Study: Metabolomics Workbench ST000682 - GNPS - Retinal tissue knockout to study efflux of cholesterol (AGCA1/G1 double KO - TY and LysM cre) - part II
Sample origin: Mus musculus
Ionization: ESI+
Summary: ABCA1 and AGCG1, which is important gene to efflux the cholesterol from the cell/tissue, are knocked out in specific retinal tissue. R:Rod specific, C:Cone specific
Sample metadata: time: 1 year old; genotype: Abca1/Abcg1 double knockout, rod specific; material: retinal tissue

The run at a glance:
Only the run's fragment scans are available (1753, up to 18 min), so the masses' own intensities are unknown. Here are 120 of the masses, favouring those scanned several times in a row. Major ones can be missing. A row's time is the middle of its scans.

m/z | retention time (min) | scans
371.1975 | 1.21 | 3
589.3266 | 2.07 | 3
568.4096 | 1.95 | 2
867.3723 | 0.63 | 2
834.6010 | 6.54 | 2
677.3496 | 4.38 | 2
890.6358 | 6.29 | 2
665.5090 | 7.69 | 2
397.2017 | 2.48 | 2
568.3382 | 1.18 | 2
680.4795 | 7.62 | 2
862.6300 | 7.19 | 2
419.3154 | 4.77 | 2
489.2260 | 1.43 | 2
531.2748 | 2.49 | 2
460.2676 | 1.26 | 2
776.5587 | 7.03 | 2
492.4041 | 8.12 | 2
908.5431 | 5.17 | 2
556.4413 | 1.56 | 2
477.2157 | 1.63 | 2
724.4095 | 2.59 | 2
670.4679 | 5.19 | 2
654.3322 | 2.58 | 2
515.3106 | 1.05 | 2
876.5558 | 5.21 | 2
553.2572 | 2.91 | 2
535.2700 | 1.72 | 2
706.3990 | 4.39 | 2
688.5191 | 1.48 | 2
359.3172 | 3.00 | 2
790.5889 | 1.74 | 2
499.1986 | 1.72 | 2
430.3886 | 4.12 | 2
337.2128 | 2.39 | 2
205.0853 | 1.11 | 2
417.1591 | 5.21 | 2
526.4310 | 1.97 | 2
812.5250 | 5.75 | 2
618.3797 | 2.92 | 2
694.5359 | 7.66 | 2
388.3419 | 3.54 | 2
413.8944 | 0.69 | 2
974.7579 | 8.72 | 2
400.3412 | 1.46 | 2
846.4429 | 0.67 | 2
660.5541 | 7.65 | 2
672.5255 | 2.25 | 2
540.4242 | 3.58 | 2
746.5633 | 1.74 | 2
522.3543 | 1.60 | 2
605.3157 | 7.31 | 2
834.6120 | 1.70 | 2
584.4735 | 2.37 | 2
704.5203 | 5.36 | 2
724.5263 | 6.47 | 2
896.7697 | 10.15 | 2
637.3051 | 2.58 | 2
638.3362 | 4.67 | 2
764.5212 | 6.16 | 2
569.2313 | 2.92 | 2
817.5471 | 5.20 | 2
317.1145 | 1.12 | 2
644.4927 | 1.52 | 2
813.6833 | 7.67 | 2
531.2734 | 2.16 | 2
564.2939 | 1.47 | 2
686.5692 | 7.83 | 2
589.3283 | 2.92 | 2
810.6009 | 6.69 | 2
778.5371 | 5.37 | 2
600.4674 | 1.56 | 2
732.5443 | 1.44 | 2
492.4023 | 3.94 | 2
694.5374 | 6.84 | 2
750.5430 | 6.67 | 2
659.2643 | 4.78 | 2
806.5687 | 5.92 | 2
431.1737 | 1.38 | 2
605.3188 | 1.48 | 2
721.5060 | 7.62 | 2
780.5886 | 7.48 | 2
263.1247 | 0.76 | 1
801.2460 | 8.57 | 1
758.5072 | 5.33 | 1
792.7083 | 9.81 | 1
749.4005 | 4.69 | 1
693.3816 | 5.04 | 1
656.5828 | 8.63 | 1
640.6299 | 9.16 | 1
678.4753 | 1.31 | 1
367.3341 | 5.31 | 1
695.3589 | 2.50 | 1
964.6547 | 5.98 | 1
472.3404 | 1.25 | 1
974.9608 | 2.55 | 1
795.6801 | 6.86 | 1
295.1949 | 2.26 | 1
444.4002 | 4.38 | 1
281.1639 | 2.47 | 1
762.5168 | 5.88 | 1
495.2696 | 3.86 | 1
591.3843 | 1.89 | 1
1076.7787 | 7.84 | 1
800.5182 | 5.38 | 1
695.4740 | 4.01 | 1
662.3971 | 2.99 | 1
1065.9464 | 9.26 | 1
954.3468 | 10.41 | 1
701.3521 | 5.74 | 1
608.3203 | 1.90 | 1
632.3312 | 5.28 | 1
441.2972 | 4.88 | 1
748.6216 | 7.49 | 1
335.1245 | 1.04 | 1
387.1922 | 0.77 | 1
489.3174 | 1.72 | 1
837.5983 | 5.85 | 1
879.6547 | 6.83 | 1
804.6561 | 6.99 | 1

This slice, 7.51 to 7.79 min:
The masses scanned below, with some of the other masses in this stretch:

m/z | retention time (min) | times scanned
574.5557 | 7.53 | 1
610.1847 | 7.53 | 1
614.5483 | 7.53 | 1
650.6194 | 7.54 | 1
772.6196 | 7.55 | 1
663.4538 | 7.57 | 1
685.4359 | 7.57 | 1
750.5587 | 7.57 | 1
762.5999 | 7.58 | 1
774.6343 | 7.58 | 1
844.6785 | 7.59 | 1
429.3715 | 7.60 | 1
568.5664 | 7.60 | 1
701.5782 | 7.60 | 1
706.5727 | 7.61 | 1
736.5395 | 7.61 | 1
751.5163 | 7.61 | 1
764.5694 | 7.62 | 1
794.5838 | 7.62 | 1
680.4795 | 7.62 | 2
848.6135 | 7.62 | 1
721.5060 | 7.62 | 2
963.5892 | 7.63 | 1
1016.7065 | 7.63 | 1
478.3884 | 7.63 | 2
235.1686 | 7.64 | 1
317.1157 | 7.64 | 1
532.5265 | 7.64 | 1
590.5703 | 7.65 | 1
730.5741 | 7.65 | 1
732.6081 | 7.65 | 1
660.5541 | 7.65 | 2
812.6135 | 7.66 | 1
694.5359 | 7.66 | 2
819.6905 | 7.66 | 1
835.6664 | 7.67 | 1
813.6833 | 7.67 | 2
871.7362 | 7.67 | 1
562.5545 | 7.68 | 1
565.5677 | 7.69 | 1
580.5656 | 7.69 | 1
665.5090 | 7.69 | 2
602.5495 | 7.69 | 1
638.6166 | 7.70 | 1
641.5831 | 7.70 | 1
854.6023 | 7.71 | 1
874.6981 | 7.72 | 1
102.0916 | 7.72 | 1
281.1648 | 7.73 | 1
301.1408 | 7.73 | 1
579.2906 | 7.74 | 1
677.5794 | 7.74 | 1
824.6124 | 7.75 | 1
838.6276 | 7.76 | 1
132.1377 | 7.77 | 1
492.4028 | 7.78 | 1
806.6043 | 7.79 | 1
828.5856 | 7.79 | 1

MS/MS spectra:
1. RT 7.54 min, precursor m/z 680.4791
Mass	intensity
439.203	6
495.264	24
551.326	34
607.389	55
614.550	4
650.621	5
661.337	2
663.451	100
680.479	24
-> Tentatively Tris(2,4-di-tert-butylphenyl)phosphate, CC(C)(C)c1ccc(OP(=O)(Oc2ccc(C(C)(C)C)cc2C(C)(C)C)Oc2ccc(C(C)(C)C)cc2C(C)(C)C)c(C(C)(C)C)c1 (C42H63O4P, [M+NH4]+). Confidence 0.53.
Annotated peaks:
  680.479: precursor
  663.451: C42H64O4P+ (NH3 lost)
  607.389: C38H56O4P+ (C4H11N lost)
  551.326: C34H48O4P+ (C8H19N lost)
  495.264: C30H40O4P+ (C12H27N lost)
  439.203: C26H32O4P+
Possible structures for C42H63O4P [M+NH4]+ (probability):
  Tris(2,4-di-tert-butylphenyl)phosphate, CC(C)(C)c1ccc(OP(=O)(Oc2ccc(C(C)(C)C)cc2C(C)(C)C)Oc2ccc(C(C)(C)C)cc2C(C)(C)C)c(C(C)(C)C)c1 53%
  tris(3,5-ditert-butylphenyl) phosphate, CC(C)(C)c1cc(OP(=O)(Oc2cc(C(C)(C)C)cc(C(C)(C)C)c2)Oc2cc(C(C)(C)C)cc(C(C)(C)C)c2)cc(C(C)(C)C)c1 4%
  something else 43%

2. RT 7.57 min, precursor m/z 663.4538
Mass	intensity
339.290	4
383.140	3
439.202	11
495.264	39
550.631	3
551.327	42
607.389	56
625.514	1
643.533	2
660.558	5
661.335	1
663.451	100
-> Appears at about the same time as scan 1, and together they fit one molecule, C42H63O4P, as [M+NH4]+ there and [M+H]+ here. C42H63O4P, seen as [M+H]+. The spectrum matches Tris(2,4-di-tert-butylphenyl)phosphate, CC(C)(C)c1ccc(OP(=O)(Oc2ccc(C(C)(C)C)cc2C(C)(C)C)Oc2ccc(C(C)(C)C)cc2C(C)(C)C)c(C(C)(C)C)c1 (MSI level 2). A positional isomer or stereoisomer could give the same spectrum. Class: Organic phosphoric acids and derivatives.
Annotated peaks:
  663.451: precursor
  607.389: C38H56O4P+ (C4H8 lost)
  551.327: C34H48O4P+ (C8H16 lost)
  495.264: C30H40O4P+ (C12H24 lost)
  439.202: C26H32O4P+
  383.140: C22H24O4P+

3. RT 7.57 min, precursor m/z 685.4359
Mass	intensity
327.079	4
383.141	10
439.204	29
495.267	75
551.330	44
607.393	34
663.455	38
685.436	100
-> Elutes with scan 2, and together they fit one molecule, C42H63O4P, as [M+H]+ there and [M+Na]+ here. Tentatively Tris(2,4-di-tert-butylphenyl)phosphate, CC(C)(C)c1ccc(OP(=O)(Oc2ccc(C(C)(C)C)cc2C(C)(C)C)Oc2ccc(C(C)(C)C)cc2C(C)(C)C)c(C(C)(C)C)c1 (C42H63O4P, [M+Na]+). Confidence 0.63. Class: Organic phosphoric acids and derivatives.
Annotated peaks:
  685.436: precursor
  607.393: C38H56O4P+ (C4H7Na lost)
  551.330: C34H48O4P+ (C8H15Na lost)
  495.267: C30H40O4P+ (C12H23Na lost)
  439.204: C26H32O4P+
  383.141: C22H24O4P+
Possible structures for C42H63O4P [M+Na]+ (probability):
  Tris(2,4-di-tert-butylphenyl)phosphate, CC(C)(C)c1ccc(OP(=O)(Oc2ccc(C(C)(C)C)cc2C(C)(C)C)Oc2ccc(C(C)(C)C)cc2C(C)(C)C)c(C(C)(C)C)c1 63%
  tris(3,5-ditert-butylphenyl) phosphate, CC(C)(C)c1cc(OP(=O)(Oc2cc(C(C)(C)C)cc(C(C)(C)C)c2)Oc2cc(C(C)(C)C)cc(C(C)(C)C)c2)cc(C(C)(C)C)c1 5%
  something else 32%

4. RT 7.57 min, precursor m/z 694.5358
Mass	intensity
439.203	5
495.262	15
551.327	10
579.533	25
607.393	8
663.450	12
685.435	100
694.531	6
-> Ion formula probably C37H77NO8P+. A better scan would help confirm this. Some main peaks are unassigned, so the spectrum may be mixed.

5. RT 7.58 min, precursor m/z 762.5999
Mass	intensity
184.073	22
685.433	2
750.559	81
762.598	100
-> Ion formula probably C42H85NO8P+.

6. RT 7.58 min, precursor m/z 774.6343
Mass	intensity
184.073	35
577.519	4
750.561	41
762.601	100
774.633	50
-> Ion formula probably C44H89NO7P+. Some main peaks are unassigned, so the spectrum may be mixed.

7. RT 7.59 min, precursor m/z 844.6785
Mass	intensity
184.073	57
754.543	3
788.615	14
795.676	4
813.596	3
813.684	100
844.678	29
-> phosphatidylcholine; PC 40:1; C48H94NO8P; [M+H]+.
Annotated peaks:
  844.678: precursor
  788.615: C44H87NO8P+ (C4H8 lost)
  184.073: C5H15NO4P+

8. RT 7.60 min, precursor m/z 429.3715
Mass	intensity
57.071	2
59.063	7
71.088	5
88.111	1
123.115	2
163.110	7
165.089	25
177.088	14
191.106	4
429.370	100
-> Ion formula probably C29H49O2+. A better scan would help confirm this.

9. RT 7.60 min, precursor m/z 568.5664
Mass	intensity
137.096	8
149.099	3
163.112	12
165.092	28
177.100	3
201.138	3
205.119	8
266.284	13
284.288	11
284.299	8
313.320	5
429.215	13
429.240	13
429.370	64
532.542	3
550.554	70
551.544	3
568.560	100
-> Losses from the precursor: H2O to 550.554. By mass alone: 163.112 C11H15O+, 137.096 C9H13O+.

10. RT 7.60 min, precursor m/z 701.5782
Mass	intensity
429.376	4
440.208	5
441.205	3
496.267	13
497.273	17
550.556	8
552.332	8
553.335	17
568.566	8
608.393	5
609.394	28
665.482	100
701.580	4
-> Ion formula probably C43H77N2O5+. This ion alone may not settle the call. Some main peaks are unassigned, so the spectrum may be mixed.

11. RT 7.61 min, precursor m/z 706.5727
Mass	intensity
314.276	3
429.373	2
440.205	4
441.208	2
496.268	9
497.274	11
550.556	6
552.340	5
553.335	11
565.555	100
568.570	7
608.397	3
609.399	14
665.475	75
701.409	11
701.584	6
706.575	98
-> Ion formula probably C39H81NO7P+.

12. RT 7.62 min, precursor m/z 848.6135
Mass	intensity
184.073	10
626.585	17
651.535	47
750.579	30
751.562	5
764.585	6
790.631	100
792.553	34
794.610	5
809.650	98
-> Ion formula probably C49H87NO8P+.

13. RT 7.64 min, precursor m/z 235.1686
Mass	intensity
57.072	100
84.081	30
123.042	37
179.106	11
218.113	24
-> Losses from the precursor: C4H8 to 179.106. By mass alone: 84.081 C5H10N+. Possible markers: 84.081 (lysine or pipecolate immonium).

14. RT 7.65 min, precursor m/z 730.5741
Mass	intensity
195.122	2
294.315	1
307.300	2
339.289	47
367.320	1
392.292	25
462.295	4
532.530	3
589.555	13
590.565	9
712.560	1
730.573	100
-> Tentatively the lipid PE O-36:2 (C41H80NO7P, [M+H]+). Confidence 0.54.
Annotated peaks:
  730.573: precursor
  590.565: C35H77NO3P+ (C6H4O4 lost)
  589.555: C39H73O3+ (C2H8NO4P lost)
  392.292: C20H43NO4P+
  339.289: C21H39O3+
  307.300: C21H39O+

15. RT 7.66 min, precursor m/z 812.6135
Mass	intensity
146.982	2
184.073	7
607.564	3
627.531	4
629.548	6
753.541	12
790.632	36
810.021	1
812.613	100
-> The ion is C44H88NNaO8P+.

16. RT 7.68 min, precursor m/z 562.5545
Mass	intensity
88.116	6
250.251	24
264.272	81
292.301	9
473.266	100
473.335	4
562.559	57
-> Ion formula probably C37H72NO2+. Some main peaks are unassigned, so the spectrum may be mixed.

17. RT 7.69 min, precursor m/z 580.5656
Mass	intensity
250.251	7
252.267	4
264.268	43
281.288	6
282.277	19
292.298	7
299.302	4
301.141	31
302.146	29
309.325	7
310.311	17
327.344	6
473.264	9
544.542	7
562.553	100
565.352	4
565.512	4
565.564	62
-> The fragments point to ceramide: Cer 18:1;O2/19:0, C37H73NO3, [M+H]+.
Annotated peaks:
  562.553: C37H72NO2+ (H2O lost)
  544.542: C37H70NO+ (2 H2O lost)
  310.311: C20H40NO+
  292.298: C20H38N+
  264.268: C18H34N+
  250.251: C17H32N+

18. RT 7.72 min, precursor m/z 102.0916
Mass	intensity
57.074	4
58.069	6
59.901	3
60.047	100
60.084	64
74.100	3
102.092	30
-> Ion formula probably C5H12NO+.

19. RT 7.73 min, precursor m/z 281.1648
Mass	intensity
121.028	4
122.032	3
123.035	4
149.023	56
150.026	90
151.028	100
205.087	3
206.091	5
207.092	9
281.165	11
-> Ion formula probably C16H23O4+. The selected precursor is its M+2 isotope peak.

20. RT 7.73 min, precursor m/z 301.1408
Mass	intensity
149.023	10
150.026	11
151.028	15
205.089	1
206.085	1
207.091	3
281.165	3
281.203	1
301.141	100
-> The ion is C16H22NaO4+.

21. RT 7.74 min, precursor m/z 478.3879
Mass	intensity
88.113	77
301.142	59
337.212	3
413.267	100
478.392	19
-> Ion formula probably C29H52NO4+. A better scan would help confirm this. Some main peaks are unassigned, so the spectrum may be mixed.

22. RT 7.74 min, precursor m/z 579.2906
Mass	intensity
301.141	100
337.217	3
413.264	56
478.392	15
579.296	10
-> The ion is C32H44NaO8+. Confidence 0.98.
Annotated peaks:
  579.296: precursor
  413.264: C24H38NaO4+ (C8H6O4 lost)
  301.141: C16H22NaO4+

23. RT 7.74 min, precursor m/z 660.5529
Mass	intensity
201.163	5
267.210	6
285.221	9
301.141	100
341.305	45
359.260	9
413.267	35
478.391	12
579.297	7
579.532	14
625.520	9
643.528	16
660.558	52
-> [M+NH4]+ of DG 18:0_20:5, C41H70O5 (rule-based lipid annotation).
Annotated peaks:
  660.558: precursor
  643.528: C41H71O5+ (NH3 lost)
  625.520: C41H69O4+ (H2O + NH3 lost)
  579.532: C37H71O4+ (C4H3NO lost)
  478.391: C29H52NO4+ (C12H22O lost)
  359.260: C23H35O3+
  341.305: C21H41O3+
  285.221: C20H29O+
  267.210: C20H27+
  201.163: C15H21+

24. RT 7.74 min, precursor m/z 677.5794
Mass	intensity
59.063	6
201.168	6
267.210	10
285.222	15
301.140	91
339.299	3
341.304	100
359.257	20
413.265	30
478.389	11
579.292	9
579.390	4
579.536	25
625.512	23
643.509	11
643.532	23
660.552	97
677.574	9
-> Ion formula probably C41H77N2O5+. This ion alone may not settle the call. Confidence 0.77.
Annotated peaks:
  660.552: C41H74NO5+ (NH3 lost)
  579.536: C37H71O4+ (C4H6N2O lost)
  478.389: C29H52NO4+ (C12H25NO lost)
  359.257: C23H35O3+
  341.304: C21H41O3+
  285.222: C20H29O+
  267.210: C20H27+

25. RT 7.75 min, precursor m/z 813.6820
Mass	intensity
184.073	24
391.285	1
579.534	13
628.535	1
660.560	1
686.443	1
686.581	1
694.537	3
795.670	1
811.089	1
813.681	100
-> Fragments are those of a sphingomyelin. Mass fits SM 42:2;O2, C47H93N2O6P, as [M+H]+. Sum composition; the individual chains are not resolved.
Annotated peaks:
  813.681: precursor
  795.670: C47H92N2O5P+ (H2O lost)
  184.073: C5H15NO4P+

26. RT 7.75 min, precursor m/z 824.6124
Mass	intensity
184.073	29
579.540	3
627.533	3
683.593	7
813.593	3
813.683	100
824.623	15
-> Ion formula probably C47H87NO8P+. Some main peaks are unassigned, so the spectrum may be mixed.

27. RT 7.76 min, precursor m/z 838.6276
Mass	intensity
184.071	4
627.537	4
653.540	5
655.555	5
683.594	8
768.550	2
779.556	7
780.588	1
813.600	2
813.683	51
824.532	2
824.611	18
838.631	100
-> Ion formula probably C46H90NNaO8P+. A better scan would help confirm this.

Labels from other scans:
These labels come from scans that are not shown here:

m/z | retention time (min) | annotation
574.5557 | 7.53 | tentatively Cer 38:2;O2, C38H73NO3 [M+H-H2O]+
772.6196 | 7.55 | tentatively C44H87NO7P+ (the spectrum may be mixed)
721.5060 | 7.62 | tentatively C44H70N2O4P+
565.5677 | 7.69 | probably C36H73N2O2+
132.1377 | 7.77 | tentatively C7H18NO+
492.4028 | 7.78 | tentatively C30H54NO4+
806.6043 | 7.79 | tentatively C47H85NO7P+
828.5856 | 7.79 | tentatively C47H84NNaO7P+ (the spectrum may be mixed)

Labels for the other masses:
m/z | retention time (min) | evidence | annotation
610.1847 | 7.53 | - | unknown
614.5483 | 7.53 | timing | probably [M+Na]+ of the molecule that gives 574.5557 (tentatively Cer 38:2;O2)
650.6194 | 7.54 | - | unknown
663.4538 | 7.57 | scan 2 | putatively Tris(2,4-di-tert-butylphenyl)phosphate, C42H63O4P [M+H]+, usually a lab contaminant
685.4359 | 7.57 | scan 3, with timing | probably [M+Na]+ of the molecule that gives 663.4538 (putatively Tris(2,4-di-tert-butylphenyl)phosphate), usually a lab contaminant
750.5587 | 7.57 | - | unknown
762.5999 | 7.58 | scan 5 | tentatively C42H85NO8P+
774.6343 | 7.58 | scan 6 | tentatively C44H89NO7P+ (the spectrum may be mixed)
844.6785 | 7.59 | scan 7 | PC 40:1, C48H94NO8P [M+H]+
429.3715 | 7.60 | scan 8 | tentatively C29H49O2+
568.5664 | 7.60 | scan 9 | unknown
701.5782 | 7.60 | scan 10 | tentatively C43H77N2O5+ (the spectrum may be mixed)
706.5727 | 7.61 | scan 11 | tentatively C39H81NO7P+
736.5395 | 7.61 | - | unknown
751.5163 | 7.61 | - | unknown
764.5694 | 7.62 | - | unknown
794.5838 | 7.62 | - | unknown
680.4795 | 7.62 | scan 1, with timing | probably [M+NH4]+ of the molecule that gives 663.4538 (putatively Tris(2,4-di-tert-butylphenyl)phosphate), usually a lab contaminant
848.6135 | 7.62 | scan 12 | tentatively C49H87NO8P+
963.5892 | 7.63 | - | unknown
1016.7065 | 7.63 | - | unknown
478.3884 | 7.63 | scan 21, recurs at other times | tentatively C29H52NO4+ (the spectrum may be mixed) (perhaps background, or a peak's tail)
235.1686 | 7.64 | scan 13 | unknown
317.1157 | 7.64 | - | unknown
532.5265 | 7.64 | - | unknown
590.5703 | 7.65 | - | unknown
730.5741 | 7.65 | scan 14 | tentatively PE O-36:2, C41H80NO7P [M+H]+
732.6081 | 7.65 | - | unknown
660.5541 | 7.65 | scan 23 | DG 18:0_20:5, C41H70O5 [M+NH4]+
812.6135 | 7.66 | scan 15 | probably C44H88NNaO8P+
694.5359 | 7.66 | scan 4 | tentatively C37H77NO8P+ (the spectrum may be mixed)
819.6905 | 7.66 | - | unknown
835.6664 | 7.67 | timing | probably [M+Na]+ of the molecule that gives 813.6833 (SM 42:2;O2)
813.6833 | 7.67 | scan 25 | SM 42:2;O2, C47H93N2O6P [M+H]+
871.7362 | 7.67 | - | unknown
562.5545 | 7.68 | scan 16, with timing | probably [M+H-H2O]+ of the molecule that gives 580.5656 (Cer 18:1;O2/19:0)
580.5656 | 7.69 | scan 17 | Cer 18:1;O2/19:0, C37H73NO3 [M+H]+
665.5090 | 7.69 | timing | probably [M+Na]+ of the molecule that gives 660.5541 (DG 18:0_20:5)
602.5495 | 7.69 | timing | probably [M+Na]+ of the molecule that gives 580.5656 (Cer 18:1;O2/19:0)
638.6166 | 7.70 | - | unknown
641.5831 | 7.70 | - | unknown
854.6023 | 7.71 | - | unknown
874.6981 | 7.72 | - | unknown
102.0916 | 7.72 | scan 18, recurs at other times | tentatively C5H12NO+ (perhaps background, or a peak's tail)
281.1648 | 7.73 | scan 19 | perhaps an isotope peak of C16H23O4+
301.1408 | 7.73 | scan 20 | probably C16H22NaO4+
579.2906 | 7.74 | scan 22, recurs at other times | C32H44NaO8+ (perhaps background, or a peak's tail)
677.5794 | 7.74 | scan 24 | tentatively C41H77N2O5+
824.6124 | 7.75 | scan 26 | tentatively C47H87NO8P+ (the spectrum may be mixed)
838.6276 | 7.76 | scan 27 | tentatively C46H90NNaO8P+

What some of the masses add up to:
- At 7.53 min, 2 masses probably come from one molecule, tentatively Cer 38:2;O2 (C38H73NO3): 574.5557 [M+H-H2O]+ and 614.5483 [M+Na]+.
- At 7.57 min, 3 masses probably come from one molecule, putatively Tris(2,4-di-tert-butylphenyl)phosphate (C42H63O4P), usually a lab contaminant: 663.4538 [M+H]+, 685.4359 [M+Na]+ and 680.4795 [M+NH4]+.
- At 7.65 min, 2 masses probably come from one molecule, DG 18:0_20:5 (C41H70O5): 660.5541 [M+NH4]+ and 665.5090 [M+Na]+.
- At 7.67 min, 2 masses probably come from one molecule, SM 42:2;O2 (C47H93N2O6P): 813.6833 [M+H]+ and 835.6664 [M+Na]+.
- At 7.69 min, 3 masses probably come from one molecule, Cer 18:1;O2/19:0 (C37H73NO3): 580.5656 [M+H]+, 602.5495 [M+Na]+ and 562.5545 [M+H-H2O]+.